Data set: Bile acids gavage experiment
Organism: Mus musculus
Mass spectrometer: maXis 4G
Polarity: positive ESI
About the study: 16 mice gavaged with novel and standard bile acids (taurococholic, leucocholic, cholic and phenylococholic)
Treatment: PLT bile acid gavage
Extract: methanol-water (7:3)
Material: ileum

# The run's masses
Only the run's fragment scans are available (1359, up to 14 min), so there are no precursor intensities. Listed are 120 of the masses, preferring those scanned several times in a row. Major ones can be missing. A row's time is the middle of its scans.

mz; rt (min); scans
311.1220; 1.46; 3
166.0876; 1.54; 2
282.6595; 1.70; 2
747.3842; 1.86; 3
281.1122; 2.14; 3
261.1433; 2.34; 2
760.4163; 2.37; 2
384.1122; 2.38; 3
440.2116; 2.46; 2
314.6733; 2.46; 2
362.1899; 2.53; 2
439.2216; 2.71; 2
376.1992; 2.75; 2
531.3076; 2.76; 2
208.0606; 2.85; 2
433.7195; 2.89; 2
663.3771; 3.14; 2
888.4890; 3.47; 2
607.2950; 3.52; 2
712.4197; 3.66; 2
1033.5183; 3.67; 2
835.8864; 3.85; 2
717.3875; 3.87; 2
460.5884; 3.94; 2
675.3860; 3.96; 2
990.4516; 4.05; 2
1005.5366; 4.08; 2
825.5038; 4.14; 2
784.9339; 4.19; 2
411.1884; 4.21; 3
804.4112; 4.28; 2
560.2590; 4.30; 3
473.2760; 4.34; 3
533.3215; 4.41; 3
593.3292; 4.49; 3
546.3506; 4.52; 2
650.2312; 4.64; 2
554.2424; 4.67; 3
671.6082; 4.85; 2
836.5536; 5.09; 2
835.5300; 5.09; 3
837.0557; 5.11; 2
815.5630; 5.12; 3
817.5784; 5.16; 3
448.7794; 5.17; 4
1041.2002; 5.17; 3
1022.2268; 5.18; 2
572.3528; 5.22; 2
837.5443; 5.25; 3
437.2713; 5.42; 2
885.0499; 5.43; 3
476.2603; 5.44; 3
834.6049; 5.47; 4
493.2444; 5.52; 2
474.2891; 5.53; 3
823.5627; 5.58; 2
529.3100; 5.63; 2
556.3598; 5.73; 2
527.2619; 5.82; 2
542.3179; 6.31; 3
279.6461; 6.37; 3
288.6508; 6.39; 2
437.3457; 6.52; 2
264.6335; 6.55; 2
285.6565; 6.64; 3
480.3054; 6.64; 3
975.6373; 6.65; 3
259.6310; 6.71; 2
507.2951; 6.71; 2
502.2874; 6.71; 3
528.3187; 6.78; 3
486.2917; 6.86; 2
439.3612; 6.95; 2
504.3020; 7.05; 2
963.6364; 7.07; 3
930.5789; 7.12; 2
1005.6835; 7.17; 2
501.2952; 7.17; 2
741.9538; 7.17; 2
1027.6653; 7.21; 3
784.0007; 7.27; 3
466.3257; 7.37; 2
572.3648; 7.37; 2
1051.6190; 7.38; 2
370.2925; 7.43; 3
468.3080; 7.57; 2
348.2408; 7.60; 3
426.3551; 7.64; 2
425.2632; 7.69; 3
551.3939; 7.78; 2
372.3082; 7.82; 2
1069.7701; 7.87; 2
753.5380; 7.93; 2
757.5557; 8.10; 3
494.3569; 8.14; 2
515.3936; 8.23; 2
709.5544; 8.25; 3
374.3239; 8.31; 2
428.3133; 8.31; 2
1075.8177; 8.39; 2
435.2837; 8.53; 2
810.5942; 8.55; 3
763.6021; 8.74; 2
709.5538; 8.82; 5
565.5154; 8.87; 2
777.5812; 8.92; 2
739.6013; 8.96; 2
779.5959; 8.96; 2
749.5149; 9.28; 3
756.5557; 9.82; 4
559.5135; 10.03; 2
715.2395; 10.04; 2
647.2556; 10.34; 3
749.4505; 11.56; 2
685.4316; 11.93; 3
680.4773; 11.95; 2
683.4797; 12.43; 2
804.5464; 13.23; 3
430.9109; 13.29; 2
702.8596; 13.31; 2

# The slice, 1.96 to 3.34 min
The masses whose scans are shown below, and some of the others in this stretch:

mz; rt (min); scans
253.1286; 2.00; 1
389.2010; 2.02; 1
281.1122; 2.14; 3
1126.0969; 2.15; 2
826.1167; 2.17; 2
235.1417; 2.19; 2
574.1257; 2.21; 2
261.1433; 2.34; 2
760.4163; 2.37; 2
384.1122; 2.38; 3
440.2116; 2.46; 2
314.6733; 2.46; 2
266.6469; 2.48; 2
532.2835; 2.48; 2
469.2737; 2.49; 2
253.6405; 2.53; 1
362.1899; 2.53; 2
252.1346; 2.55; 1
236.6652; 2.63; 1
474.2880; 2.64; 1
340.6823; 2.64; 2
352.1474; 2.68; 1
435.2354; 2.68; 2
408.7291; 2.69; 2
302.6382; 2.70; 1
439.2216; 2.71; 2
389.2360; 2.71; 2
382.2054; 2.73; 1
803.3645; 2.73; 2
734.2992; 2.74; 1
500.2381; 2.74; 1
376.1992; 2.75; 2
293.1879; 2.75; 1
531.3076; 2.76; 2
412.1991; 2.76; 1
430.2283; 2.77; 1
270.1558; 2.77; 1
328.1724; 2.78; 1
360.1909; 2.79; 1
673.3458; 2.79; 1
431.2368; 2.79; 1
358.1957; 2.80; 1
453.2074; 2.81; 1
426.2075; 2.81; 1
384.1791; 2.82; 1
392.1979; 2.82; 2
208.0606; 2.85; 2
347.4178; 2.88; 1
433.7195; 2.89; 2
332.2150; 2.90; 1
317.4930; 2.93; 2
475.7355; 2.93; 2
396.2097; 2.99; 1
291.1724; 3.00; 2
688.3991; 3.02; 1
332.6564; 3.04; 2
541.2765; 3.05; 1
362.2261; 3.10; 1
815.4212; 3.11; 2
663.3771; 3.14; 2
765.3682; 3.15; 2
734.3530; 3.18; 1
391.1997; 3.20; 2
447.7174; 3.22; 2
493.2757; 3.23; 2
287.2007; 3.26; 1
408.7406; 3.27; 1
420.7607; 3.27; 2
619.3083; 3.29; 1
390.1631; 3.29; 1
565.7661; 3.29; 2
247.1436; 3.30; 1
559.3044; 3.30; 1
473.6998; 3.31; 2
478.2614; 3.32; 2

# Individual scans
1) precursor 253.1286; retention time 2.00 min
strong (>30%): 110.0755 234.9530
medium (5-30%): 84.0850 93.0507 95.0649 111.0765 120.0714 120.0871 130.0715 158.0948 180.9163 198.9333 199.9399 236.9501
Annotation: Not annotated.

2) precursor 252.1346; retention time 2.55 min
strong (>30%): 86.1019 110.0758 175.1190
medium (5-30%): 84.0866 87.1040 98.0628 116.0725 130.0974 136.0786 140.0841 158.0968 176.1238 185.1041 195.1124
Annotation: Fragments with one fitting formula: 158.0968 C11H12N+, 130.0974 C5H12N3O+.

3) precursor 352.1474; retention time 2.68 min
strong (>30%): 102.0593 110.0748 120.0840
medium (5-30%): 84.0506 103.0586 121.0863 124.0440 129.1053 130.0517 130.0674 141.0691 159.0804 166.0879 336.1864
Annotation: Best ion formula, uncertain: C16H22N3O6+. Much of the strong signal is not assigned to this ion.

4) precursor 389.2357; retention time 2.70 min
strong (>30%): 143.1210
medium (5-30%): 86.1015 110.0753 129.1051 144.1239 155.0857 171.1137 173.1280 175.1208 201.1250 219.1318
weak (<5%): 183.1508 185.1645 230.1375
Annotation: Fragments with one fitting formula: 171.1137 C8H15N2O2+, 155.0857 C12H11+.

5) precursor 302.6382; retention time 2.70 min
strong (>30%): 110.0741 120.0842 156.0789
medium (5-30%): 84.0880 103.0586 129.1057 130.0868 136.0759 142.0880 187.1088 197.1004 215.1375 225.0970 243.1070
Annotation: Not annotated.

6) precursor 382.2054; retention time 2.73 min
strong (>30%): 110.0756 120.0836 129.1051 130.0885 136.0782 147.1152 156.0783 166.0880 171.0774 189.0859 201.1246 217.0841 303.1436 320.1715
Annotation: Fragments with one fitting formula: 171.0774 C7H11N2O3+.

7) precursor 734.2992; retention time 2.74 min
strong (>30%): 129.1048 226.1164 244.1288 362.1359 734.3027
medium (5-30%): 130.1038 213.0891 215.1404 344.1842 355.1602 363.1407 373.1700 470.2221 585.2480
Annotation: Likely formula C29H47N7O13S ([M+H]+, ion C29H48N7O13S+).
Assigned peaks:
- 213.0891: C10H9N6+
- 215.1404: C10H19N2O3+
- 226.1164: C5H16N5O5+
- 734.3027: precursor

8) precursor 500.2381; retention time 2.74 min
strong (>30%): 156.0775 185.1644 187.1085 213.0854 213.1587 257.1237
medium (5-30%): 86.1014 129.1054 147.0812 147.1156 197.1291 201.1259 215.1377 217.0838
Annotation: Fragments with one fitting formula: 156.0775 C6H10N3O2+.

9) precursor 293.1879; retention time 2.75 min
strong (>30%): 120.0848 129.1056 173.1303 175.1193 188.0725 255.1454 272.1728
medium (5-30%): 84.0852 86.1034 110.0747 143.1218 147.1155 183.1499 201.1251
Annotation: Unknown.

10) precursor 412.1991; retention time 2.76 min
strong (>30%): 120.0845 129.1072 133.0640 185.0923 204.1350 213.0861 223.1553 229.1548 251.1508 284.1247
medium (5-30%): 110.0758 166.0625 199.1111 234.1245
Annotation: No confident match or formula.

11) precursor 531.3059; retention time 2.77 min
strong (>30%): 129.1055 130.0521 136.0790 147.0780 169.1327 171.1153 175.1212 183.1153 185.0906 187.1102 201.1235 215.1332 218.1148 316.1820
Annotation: No confident match or formula.

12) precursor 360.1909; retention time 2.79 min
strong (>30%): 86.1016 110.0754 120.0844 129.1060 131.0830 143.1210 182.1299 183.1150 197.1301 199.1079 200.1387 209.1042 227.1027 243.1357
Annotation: No annotation.

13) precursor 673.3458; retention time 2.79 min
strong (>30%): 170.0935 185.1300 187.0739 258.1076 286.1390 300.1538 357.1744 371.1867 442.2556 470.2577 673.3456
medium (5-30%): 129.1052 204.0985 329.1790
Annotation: Likely formula C28H48N8O11 ([M+H]+, ion C28H49N8O11+). This scan alone may not settle the call.
Assigned peaks:
- 170.0935: C7H12N3O2+
- 185.1300: C9H17N2O2+
- 187.0739: C8H7N6+
- 204.0985: C7H14N3O4+
- 357.1744: C10H25N6O8+
- 371.1867: C22H27O5+
- 442.2556: C21H36N3O7+

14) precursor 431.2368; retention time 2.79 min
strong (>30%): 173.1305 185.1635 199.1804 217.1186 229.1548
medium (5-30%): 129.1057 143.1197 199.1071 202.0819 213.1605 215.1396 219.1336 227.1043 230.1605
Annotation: Unassigned.

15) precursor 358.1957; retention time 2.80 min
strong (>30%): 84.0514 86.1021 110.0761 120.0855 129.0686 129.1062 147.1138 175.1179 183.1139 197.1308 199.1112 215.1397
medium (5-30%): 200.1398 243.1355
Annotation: Fragments with one fitting formula: 147.1138 C6H15N2O2+.

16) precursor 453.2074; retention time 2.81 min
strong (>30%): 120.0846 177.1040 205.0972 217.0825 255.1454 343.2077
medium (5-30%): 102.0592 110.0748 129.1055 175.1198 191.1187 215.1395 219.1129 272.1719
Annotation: Precursor loses C12H20O10 to 129.1055.

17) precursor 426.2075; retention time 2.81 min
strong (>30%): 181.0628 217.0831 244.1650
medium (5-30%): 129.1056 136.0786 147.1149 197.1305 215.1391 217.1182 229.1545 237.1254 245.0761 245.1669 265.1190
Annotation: No confident match or formula.

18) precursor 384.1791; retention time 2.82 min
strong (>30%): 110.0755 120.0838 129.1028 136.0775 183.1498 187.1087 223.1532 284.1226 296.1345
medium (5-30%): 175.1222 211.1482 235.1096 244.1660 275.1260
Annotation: Fragments with one fitting formula: 129.1028 C6H13N2O+.

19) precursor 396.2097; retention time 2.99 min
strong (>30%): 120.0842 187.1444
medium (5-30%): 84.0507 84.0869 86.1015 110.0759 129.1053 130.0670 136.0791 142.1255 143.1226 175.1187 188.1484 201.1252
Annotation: Best ion formula, uncertain: C19H30N3O6+. Much of the strong signal is not assigned to this ion.

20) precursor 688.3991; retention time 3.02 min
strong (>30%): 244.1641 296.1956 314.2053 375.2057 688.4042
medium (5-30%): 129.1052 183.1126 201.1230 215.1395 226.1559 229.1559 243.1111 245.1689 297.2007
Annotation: No confident match or formula.

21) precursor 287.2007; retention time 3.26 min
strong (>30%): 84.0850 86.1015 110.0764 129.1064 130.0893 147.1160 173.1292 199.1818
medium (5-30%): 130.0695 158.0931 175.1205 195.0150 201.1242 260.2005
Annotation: Unknown.

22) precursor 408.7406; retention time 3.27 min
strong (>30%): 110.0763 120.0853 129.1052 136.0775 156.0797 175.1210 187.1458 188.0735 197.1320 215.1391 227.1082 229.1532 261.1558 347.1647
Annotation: Unassigned.

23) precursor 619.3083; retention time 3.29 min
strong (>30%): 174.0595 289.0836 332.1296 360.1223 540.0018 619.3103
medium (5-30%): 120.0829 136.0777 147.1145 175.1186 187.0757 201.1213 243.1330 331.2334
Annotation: Likely formula C26H46N6O9S ([M+H]+, ion C26H47N6O9S+). This scan alone may not settle the call.
Assigned peaks:
- 174.0595: C7H12NO2S+
- 187.0757: C12H11O2+
- 243.1330: C9H17N5O3+•
- 331.2334: C21H33NS+•
- 619.3103: precursor

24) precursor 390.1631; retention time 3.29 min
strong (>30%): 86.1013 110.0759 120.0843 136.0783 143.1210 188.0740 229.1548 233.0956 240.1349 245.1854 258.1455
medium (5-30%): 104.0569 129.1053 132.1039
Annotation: Not annotated.

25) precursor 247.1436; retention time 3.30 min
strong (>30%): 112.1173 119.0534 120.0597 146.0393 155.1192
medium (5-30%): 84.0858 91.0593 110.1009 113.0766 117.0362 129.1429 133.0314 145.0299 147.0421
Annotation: Best ion formula, uncertain: C14H19N2O2+. This scan alone may not settle the call. Much of the strong signal is not assigned to this ion.

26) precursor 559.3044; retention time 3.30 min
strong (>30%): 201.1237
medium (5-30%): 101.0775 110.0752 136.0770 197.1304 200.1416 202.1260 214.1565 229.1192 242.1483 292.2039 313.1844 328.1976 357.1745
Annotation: Likely formula C24H42N6O9 ([M+H]+, ion C24H43N6O9+). This scan alone may not settle the call.
Assigned peaks:
- 136.0770: C8H10NO+
- 201.1237: C9H17N2O3+
- 214.1565: C10H20N3O2+
- 229.1192: C10H17N2O4+
- 292.2039: C16H26N3O2+
- 313.1844: C9H25N6O6+
- 328.1976: C13H30NO8+
- 357.1745: C10H25N6O8+
Ranked candidates for C24H42N6O9 [M+H]+:
- CC(C)CC(NC(=O)C(N)CC(N)=O)C(=O)NC(CC(=O)O)C(=O)NC(C(=O)NC(C(=O)O)C(C)C)C(C)C (in silico): 12%
- other: 88%

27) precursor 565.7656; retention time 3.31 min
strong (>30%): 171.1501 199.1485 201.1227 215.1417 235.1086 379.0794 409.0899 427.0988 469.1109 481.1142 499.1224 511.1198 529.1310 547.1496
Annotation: Fragments with one fitting formula: 171.1501 C9H19N2O+.

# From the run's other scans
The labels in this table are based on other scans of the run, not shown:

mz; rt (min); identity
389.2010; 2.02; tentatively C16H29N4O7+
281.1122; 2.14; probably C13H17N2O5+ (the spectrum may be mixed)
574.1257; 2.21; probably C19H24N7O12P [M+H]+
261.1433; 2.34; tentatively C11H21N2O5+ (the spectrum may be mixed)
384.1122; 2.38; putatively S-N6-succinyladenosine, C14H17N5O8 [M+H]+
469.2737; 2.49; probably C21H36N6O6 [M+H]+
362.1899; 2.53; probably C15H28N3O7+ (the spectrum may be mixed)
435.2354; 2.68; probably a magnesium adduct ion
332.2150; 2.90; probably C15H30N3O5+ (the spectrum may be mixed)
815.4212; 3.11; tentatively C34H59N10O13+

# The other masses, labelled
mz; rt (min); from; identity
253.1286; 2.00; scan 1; unassigned
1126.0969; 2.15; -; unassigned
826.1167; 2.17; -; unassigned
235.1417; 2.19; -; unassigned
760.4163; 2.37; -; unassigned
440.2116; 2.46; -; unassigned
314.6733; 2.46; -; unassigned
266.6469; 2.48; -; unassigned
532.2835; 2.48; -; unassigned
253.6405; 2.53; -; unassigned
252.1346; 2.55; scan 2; unassigned
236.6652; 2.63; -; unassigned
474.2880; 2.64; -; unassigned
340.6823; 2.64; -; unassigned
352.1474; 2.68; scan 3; tentatively C16H22N3O6+ (the spectrum may be mixed)
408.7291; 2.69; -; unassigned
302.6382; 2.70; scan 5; unassigned
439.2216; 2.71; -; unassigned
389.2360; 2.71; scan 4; unassigned
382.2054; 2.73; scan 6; unassigned
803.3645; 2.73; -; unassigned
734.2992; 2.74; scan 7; probably C29H47N7O13S [M+H]+
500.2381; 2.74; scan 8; unassigned
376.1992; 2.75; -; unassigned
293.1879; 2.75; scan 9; unassigned
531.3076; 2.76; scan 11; unassigned
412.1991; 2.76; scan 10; unassigned
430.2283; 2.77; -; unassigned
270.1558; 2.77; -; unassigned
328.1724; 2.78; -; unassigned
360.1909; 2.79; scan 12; unassigned
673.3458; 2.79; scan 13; probably C28H48N8O11 [M+H]+
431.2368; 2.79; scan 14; unassigned
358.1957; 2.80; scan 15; unassigned
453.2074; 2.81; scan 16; unassigned
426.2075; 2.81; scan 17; unassigned
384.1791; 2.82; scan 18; unassigned
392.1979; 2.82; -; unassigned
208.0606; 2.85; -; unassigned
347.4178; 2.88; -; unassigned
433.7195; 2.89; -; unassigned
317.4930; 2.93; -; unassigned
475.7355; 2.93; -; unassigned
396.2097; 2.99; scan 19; tentatively C19H30N3O6+ (the spectrum may be mixed)
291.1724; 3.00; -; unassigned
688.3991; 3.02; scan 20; unassigned
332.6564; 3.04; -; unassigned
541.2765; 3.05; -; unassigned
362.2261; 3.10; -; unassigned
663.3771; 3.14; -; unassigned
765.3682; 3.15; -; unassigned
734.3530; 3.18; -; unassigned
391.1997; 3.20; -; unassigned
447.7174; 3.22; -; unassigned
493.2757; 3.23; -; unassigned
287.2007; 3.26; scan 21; unassigned
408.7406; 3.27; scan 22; unassigned
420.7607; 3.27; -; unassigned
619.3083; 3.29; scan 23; probably C26H46N6O9S [M+H]+
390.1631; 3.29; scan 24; unassigned
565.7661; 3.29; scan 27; unassigned
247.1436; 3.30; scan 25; tentatively C14H19N2O2+ (the spectrum may be mixed)
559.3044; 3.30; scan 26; probably C24H42N6O9 [M+H]+
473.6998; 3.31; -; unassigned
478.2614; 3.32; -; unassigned